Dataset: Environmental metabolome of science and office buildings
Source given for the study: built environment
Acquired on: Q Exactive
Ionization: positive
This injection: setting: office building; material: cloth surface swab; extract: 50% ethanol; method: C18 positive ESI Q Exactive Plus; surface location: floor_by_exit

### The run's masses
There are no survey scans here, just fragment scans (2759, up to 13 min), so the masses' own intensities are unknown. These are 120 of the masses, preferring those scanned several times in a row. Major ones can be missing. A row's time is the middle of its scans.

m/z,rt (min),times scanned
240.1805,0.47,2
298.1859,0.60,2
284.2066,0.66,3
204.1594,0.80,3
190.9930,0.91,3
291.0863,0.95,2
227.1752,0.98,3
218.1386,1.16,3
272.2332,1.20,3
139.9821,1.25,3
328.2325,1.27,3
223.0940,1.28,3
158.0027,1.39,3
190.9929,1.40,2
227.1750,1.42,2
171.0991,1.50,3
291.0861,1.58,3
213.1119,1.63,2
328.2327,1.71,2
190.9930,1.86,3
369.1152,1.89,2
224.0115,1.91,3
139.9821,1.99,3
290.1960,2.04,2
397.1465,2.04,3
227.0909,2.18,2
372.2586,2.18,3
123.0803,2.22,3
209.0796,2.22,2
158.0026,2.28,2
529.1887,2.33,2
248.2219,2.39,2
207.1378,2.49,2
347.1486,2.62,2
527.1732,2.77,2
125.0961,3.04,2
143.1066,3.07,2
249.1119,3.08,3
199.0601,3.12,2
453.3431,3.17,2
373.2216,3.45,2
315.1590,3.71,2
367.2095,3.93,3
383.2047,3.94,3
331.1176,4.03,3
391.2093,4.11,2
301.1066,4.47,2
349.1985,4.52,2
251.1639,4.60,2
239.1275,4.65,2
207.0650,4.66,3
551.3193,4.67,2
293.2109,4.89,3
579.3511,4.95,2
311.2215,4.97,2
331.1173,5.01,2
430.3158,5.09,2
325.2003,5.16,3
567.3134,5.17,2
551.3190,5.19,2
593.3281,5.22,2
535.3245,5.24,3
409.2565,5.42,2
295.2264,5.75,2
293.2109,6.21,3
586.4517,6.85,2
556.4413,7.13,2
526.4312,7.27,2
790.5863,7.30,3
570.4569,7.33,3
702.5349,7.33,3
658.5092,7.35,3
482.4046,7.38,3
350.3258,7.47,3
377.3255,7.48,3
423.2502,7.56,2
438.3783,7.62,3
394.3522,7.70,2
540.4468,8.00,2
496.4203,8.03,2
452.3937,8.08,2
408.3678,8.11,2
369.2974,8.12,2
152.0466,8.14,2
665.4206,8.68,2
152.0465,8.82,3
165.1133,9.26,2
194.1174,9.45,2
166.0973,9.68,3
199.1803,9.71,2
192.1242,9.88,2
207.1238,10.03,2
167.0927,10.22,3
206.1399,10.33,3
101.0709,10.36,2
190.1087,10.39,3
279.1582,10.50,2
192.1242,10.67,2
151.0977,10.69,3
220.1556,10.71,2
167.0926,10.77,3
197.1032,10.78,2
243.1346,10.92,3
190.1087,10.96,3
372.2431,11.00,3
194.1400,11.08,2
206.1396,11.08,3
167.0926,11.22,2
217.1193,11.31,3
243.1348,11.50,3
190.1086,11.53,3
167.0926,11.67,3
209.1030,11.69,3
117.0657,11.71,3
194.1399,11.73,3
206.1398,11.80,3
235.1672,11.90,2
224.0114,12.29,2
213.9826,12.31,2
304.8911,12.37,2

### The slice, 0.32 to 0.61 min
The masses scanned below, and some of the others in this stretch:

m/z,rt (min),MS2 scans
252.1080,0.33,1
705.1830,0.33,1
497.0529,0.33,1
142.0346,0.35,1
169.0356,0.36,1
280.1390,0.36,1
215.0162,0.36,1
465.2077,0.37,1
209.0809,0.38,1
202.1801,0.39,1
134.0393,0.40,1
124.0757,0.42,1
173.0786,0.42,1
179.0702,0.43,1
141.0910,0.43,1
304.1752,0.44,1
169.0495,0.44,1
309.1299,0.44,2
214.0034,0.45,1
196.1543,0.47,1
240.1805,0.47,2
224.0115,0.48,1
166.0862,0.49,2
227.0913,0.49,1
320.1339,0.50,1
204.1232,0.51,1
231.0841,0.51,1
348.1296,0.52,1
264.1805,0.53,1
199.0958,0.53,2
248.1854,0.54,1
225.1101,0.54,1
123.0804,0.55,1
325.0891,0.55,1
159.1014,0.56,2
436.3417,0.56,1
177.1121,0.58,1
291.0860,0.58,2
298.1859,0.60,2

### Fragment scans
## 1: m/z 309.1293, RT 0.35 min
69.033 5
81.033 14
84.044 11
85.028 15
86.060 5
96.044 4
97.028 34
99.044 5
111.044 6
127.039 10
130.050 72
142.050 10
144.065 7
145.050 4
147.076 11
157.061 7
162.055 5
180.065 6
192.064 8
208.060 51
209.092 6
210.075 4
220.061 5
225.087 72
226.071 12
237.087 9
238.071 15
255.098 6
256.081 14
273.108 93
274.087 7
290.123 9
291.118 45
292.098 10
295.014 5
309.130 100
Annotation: Ion C11H21N2O8+, likely [M+H]+ of C11H20N2O8; structure open. Estimated probability 0.99. Likely class: Carboxylic acids and derivatives.
Possible structures for C11H20N2O8 [M+H]+ (probability): NC(=O)CCC(NCC(=O)C(O)C(O)C(O)CO)C(=O)O: 45% | NC(=O)CCC(NC(C=O)C(O)C(O)C(O)CO)C(=O)O (in silico): 3% | none of these: 52%
Annotated peaks: 69.033 C4H5O+ | 81.033 C5H5O+ | 84.044 C4H6NO+ | 85.028 C4H5O2+ | 86.060 C4H8NO+ | 96.044 C5H6NO+ | 97.028 C5H5O2+ | 99.044 C5H7O2+ | 111.044 C6H7O2+ (C5H14N2O6 lost) | 127.039 C6H7O3+ (C5H14N2O5 lost) | 130.050 C5H8NO3+ (C6H13NO5 lost) | 142.050 C6H8NO3+ (C5H13NO5 lost) | 144.065 C6H10NO3+ (C5H11NO5 lost) | 145.050 C6H9O4+ (C5H12N2O4 lost) | 147.076 C5H11N2O3+ (C6H10O5 lost) | 157.061 C6H9N2O3+ (C5H12O5 lost) | 162.055 C9H8NO2+ | 180.065 C9H10NO3+ | 192.064 C10H10NO3+ | 208.060 C10H10NO4+ | 209.092 C10H13N2O3+ | 210.075 C10H12NO4+ | 220.061 C11H10NO4+ | 225.087 C10H13N2O4+ | 226.071 C10H12NO5+ | 237.087 C11H13N2O4+ | 238.071 C11H12NO5+ | 255.098 C11H15N2O5+ (3 H2O lost) | 256.081 C11H14NO6+ (2 H2O + NH3 lost) | 273.108 C11H17N2O6+ (2 H2O lost) | 291.118 C11H19N2O7+ (H2O lost) | 309.130 C11H21N2O8+ precursor

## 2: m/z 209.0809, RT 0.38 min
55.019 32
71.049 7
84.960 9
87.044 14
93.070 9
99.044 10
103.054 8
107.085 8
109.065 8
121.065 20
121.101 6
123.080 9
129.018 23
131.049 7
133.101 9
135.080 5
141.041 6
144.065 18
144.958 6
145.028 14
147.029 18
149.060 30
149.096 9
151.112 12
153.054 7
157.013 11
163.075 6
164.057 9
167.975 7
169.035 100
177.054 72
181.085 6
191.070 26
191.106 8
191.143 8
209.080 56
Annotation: Ion formula C11H13O4+; adduct and structure open. Estimated probability 0.98.
Annotated peaks: 55.019 C3H3O+ (C8H10O3 lost) | 71.049 C4H7O+ (C7H6O3 lost) | 87.044 C4H7O2+ (C7H6O2 lost) | 93.070 C7H9+ (C4H4O4 lost) | 99.044 C5H7O2+ (C6H6O2 lost) | 103.054 C8H7+ (C3H6O4 lost) | 107.085 C8H11+ (C3H2O4 lost) | 109.065 C7H9O+ (C4H4O3 lost) | 121.065 C8H9O+ (C3H4O3 lost) | 121.101 C9H13+ (C2O4 lost) | 123.080 C8H11O+ (C3H2O3 lost) | 129.018 C5H5O4+ (C6H8 lost) | 131.049 C9H7O+ (C2H6O3 lost) | 135.080 C9H11O+ (C2H2O3 lost) | 145.028 C9H5O2+ | 149.060 C9H9O2+ (C2H4O2 lost) | 153.054 C8H9O3+ (C3H4O lost) | 163.075 C10H11O2+ (CH2O2 lost) | 177.054 C10H9O3+ (CH4O lost) | 181.085 C10H13O3+ (CO lost) | 191.070 C11H11O3+ (H2O lost) | 209.080 C11H13O4+ precursor

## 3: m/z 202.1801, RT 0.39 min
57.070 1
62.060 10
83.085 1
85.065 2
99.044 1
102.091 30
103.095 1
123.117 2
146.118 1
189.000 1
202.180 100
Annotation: 4-Hydroxy-1-(2-hydroxyethyl)-2,2,6,6-tetramethylpiperidine, C11H23NO2, [M+H]+, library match (level 2). SMILES CC1(C)CC(O)CC(C)(C)N1CCO.
Annotated peaks: 62.060 C2H8NO+ (C9H16O lost) | 83.085 C6H11+ (C5H13NO2 lost) | 85.065 C5H9O+ (C6H15NO lost) | 102.091 C5H12NO+ (C6H12O lost) | 123.117 C9H15+ | 146.118 C7H16NO2+ (C4H8 lost) | 202.180 C11H24NO2+ precursor

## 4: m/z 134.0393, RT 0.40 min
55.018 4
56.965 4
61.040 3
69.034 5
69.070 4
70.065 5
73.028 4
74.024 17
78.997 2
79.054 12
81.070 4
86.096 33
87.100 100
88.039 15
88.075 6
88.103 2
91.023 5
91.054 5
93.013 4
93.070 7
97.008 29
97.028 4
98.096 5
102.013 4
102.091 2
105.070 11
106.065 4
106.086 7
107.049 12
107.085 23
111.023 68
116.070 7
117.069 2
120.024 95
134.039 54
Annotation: Not annotated.

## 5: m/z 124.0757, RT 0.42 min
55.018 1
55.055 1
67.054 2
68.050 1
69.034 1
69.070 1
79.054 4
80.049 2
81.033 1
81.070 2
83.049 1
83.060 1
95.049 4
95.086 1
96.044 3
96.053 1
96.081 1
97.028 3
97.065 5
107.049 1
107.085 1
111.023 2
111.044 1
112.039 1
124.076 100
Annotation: Ion formula C7H10NO+; adduct and structure open. Estimated probability 0.97.
Annotated peaks: 55.018 C3H3O+ (C4H7N lost) | 55.055 C4H7+ (C3H3NO lost) | 67.054 C5H7+ (C2H3NO lost) | 68.050 C4H6N+ (C3H4O lost) | 69.034 C4H5O+ (C3H5N lost) | 69.070 C5H9+ (C2HNO lost) | 79.054 C6H7+ (CH3NO lost) | 80.049 C5H6N+ (C2H4O lost) | 81.033 C5H5O+ (C2H5N lost) | 81.070 C6H9+ (HNCO lost) | 83.049 C5H7O+ (C2H3N lost) | 95.049 C6H7O+ (CH3N lost) | 96.044 C5H6NO+ (C2H4 lost) | 96.081 C6H10N+ (CO lost) | 97.065 C6H9O+ (HCN lost) | 107.049 C7H7O+ (NH3 lost) | 124.076 C7H10NO+ precursor

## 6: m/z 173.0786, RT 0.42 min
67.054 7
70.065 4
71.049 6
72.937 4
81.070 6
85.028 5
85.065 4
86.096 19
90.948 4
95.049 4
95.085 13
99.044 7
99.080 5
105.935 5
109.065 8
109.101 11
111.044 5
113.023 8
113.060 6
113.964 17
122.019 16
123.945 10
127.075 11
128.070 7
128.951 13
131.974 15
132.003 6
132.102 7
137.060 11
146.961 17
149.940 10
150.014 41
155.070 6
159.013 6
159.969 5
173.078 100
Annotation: Small ions: 155.070 C8H11O3+, 128.070 C6H10NO2+, 113.023 C5H5O3+, 111.044 C6H7O2+, 99.044 C5H7O2+, 70.065 C4H8N+.

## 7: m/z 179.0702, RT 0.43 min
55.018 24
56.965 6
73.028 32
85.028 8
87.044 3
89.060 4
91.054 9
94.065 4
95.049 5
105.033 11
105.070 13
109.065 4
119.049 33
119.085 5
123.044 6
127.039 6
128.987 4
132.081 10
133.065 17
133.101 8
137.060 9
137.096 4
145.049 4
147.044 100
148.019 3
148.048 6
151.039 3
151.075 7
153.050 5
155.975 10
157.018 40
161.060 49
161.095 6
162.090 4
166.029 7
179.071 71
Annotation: Ion formula C10H11O3+; adduct and structure open. Estimated probability 1.00.
Annotated peaks: 55.018 C3H3O+ (C7H8O2 lost) | 73.028 C3H5O2+ (C7H6O lost) | 85.028 C4H5O2+ (C6H6O lost) | 91.054 C7H7+ (C3H4O3 lost) | 95.049 C6H7O+ (C4H4O2 lost) | 105.033 C7H5O+ (C3H6O2 lost) | 105.070 C8H9+ (C2H2O3 lost) | 109.065 C7H9O+ (C3H2O2 lost) | 119.049 C8H7O+ (C2H4O2 lost) | 123.044 C7H7O2+ (C3H4O lost) | 127.039 C6H7O3+ (C4H4 lost) | 133.065 C9H9O+ (CH2O2 lost) | 137.060 C8H9O2+ (C2H2O lost) | 147.044 C9H7O2+ (CH4O lost) | 151.075 C9H11O2+ (CO lost) | 161.060 C10H9O2+ (H2O lost) | 179.071 C10H11O3+ precursor

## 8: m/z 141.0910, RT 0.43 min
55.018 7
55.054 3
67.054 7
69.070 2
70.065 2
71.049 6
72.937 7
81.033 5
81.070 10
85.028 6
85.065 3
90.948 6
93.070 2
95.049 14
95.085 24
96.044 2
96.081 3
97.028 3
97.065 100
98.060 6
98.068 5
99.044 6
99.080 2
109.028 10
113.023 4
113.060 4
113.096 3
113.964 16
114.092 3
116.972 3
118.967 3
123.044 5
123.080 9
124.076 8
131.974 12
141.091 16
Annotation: Ion formula C8H13O2+; adduct and structure open. Estimated probability 0.99.
Annotated peaks: 55.018 C3H3O+ (C5H10O lost) | 67.054 C5H7+ (C3H6O2 lost) | 71.049 C4H7O+ (C4H6O lost) | 81.033 C5H5O+ (C3H8O lost) | 81.070 C6H9+ (C2H4O2 lost) | 85.028 C4H5O2+ (C4H8 lost) | 95.049 C6H7O+ (C2H6O lost) | 95.085 C7H11+ (CH2O2 lost) | 97.065 C6H9O+ (C2H4O lost) | 99.044 C5H7O2+ (C3H6 lost) | 113.060 C6H9O2+ (C2H4 lost) | 123.080 C8H11O+ (H2O lost) | 141.091 C8H13O2+ precursor

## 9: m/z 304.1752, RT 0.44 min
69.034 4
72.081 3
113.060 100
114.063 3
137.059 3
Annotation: [M+NH4]+ of C14H22O6; best candidate, uncertain: C=C(C)C(=O)OCCOCCOCCOC(=O)C(=C)C. Estimated probability 0.58. Likely class: Carboxylic acids and derivatives.
Possible structures for C14H22O6 [M+NH4]+ (probability): C=C(C)C(=O)OCCOCCOCCOC(=O)C(=C)C: 58% | none of these: 42%
Annotated peaks: 69.034 C4H5O+ | 113.060 C6H9O2+ (C8H17NO4 lost)

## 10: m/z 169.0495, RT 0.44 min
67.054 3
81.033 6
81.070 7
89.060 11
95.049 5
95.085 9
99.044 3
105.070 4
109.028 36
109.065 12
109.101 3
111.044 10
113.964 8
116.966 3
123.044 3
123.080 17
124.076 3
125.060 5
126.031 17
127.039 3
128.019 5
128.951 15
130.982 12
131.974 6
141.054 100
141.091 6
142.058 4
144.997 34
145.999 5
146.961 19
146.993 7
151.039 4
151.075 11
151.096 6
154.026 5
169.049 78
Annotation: Ion C8H9O4+, likely [M+H]+ of C8H8O4; structure open. Estimated probability 0.94.
Possible structures for C8H8O4 [M+H]+ (probability): 2,6-Dimethoxyquinone, COC1=CC(=O)C=C(OC)C1=O: 9% | 2,5-dihydroxy-4-methoxybenzaldehyde, COc1cc(O)c(C=O)cc1O: 5% | none of these: 86%
Annotated peaks: 81.033 C5H5O+ (C3H4O3 lost) | 81.070 C6H9+ (C2O4 lost) | 95.049 C6H7O+ (C2H2O3 lost) | 109.028 C6H5O2+ (C2H4O2 lost) | 111.044 C6H7O2+ (C2H2O2 lost) | 125.060 C7H9O2+ (CO2 lost) | 126.031 C6H6O3+• | 141.054 C7H9O3+ (CO lost) | 151.039 C8H7O3+ (H2O lost) | 169.049 C8H9O4+ precursor

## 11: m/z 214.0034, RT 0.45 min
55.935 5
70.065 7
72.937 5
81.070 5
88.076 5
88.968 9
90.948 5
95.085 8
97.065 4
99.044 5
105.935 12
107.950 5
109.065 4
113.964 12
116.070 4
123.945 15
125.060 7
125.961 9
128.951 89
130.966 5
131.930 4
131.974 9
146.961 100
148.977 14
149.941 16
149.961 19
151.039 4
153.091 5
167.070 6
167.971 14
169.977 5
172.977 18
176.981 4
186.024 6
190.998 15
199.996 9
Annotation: Likely inorganic or metal-containing ion. Estimated probability 0.80.

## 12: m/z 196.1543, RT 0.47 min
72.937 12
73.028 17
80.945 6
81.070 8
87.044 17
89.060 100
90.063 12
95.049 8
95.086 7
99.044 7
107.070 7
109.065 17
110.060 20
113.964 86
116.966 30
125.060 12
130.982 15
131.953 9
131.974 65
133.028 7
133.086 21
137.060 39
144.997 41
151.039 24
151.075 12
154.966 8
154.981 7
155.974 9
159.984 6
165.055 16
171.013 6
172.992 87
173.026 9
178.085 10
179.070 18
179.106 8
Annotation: Ion C8H22NO4+, likely [M+NH4]+ of C8H18O4; structure open. Much of the strong signal is not assigned to this ion.

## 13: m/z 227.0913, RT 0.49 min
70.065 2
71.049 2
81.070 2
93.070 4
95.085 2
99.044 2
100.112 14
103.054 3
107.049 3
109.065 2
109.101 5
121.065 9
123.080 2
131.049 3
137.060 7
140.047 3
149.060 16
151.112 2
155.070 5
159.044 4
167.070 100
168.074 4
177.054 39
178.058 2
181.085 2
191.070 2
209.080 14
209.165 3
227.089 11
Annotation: Ion C11H15O5+, likely [M+H]+ of C11H14O5; structure open. Estimated probability 0.99.
Annotated peaks: 109.101 C8H13+ (C3H2O5 lost) | 121.065 C8H9O+ (C3H6O4 lost) | 137.060 C8H9O2+ (C3H6O3 lost) | 149.060 C9H9O2+ (C2H6O3 lost) | 155.070 C8H11O3+ (C3H4O2 lost) | 159.044 C10H7O2+ | 167.070 C9H11O3+ (C2H4O2 lost) | 177.054 C10H9O3+ | 227.089 C11H15O5+ precursor

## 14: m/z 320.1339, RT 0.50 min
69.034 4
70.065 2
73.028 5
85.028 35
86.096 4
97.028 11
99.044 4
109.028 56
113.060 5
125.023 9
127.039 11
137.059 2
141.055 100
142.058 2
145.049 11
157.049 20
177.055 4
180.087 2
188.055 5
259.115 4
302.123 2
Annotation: Ion formula C13H22NO8+; adduct and structure open. Estimated probability 1.00. Likely class: Organooxygen compounds.
Annotated peaks: 73.028 C3H5O2+ | 85.028 C4H5O2+ | 97.028 C5H5O2+ | 99.044 C5H7O2+ | 109.028 C6H5O2+ | 113.060 C6H9O2+ | 125.023 C6H5O3+ (C7H17NO5 lost) | 127.039 C6H7O3+ (C7H15NO5 lost) | 141.055 C7H9O3+ (C6H13NO5 lost) | 145.049 C6H9O4+ (C7H13NO4 lost) | 157.049 C7H9O4+ (C6H13NO4 lost) | 188.055 C7H10NO5+ (C6H12O3 lost)

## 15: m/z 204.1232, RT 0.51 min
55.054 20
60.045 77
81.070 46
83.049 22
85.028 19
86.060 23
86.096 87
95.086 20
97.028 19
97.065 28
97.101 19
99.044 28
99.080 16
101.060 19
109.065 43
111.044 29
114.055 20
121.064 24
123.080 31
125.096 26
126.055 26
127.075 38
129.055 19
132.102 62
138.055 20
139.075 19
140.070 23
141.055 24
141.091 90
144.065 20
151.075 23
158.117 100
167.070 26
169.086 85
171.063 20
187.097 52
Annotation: Ion formula C9H18NO4+; adduct and structure open. Estimated probability 0.99.
Annotated peaks: 55.054 C4H7+ (C5H11NO4 lost) | 81.070 C6H9+ (C3H9NO4 lost) | 83.049 C5H7O+ (C4H11NO3 lost) | 85.028 C4H5O2+ (C5H13NO2 lost) | 95.086 C7H11+ (C2H7NO4 lost) | 97.028 C5H5O2+ | 97.065 C6H9O+ (C3H9NO3 lost) | 97.101 C7H13+ (C2H5NO4 lost) | 99.044 C5H7O2+ (C4H11NO2 lost) | 99.080 C6H11O+ (C3H7NO3 lost) | 101.060 C5H9O2+ (C4H9NO2 lost) | 109.065 C7H9O+ | 111.044 C6H7O2+ | 121.064 C8H9O+ | 123.080 C8H11O+ | 125.096 C8H13O+ (CH5NO3 lost) | 127.075 C7H11O2+ (C2H7NO2 lost) | 129.055 C6H9O3+ (C3H9NO lost) | 139.075 C8H11O2+ | 141.055 C7H9O3+ | 141.091 C8H13O2+ (CH5NO2 lost) | 151.075 C9H11O2+ (2 H2O + NH3 lost) | 158.117 C8H16NO2+ (CH2O2 lost) | 169.086 C9H13O3+ (H2O + NH3 lost) | 187.097 C9H15O4+ (NH3 lost)

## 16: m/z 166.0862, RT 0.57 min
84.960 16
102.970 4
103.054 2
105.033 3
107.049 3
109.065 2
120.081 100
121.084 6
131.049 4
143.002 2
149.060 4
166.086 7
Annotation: Formula C9H11NO2, ion [M+H]+. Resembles Phenylalanine (NC(Cc1ccccc1)C(=O)O) but not peak for peak; possibly an isomer. Belongs to Carboxylic acids and derivatives.
Annotated peaks: 103.054 C8H7+ (CH5NO2 lost) | 107.049 C7H7O+ (C2H5NO lost) | 120.081 C8H10N+ (CH2O2 lost) | 131.049 C9H7O+ (H2O + NH3 lost) | 149.060 C9H9O2+ (NH3 lost) | 166.086 C9H12NO2+ precursor

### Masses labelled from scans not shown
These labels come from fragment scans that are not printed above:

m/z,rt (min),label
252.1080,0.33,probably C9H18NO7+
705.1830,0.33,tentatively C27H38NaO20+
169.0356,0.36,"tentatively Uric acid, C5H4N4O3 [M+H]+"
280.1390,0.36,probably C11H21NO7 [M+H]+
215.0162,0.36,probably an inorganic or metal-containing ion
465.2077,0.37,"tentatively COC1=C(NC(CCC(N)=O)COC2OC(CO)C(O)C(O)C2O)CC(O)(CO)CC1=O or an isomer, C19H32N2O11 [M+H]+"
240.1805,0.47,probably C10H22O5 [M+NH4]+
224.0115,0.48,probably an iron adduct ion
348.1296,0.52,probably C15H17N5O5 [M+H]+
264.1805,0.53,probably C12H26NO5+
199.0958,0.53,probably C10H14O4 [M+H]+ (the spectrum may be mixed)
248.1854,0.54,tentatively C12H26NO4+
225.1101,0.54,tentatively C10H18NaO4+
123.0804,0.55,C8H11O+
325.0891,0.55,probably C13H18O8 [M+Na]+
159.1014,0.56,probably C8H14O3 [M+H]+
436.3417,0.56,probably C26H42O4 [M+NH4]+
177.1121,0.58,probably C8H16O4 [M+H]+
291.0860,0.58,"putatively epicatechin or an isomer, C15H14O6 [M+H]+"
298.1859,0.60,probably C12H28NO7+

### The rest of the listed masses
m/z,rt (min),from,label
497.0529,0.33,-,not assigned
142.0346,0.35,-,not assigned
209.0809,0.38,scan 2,C11H13O4+
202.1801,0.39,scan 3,"putatively 4-Hydroxy-1-(2-hydroxyethyl)-2,2,6,6-tetramethylpiperidine, C11H23NO2 [M+H]+, usually a lab contaminant"
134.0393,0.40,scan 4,not assigned
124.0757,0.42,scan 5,C7H10NO+
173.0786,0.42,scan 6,not assigned
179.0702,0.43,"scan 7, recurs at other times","C10H11O3+ (perhaps background, or a peak's tail)"
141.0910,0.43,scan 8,C8H13O2+
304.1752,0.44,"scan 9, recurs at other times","tentatively C=C(C)C(=O)OCCOCCOCCOC(=O)C(=C)C, C14H22O6 [M+NH4]+, usually a lab contaminant (perhaps background, or a peak's tail)"
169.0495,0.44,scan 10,probably C8H8O4 [M+H]+
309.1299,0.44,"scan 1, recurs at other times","probably C11H20N2O8 [M+H]+ (perhaps background, or a peak's tail)"
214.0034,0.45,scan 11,probably an inorganic or metal-containing ion
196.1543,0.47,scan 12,probably C8H18O4 [M+NH4]+ (the spectrum may be mixed)
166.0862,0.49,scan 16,"tentatively Phenylalanine or an isomer, C9H11NO2 [M+H]+"
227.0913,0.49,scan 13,probably C11H14O5 [M+H]+
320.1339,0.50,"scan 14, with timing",probably [M+NH4]+ of the molecule that gives 325.0891 (C13H18O8)
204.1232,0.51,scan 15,C9H18NO4+
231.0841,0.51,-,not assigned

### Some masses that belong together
- At 0.55 min, 2 masses probably come from one molecule, C13H18O8: 325.0891 [M+Na]+ and 320.1339 [M+NH4]+.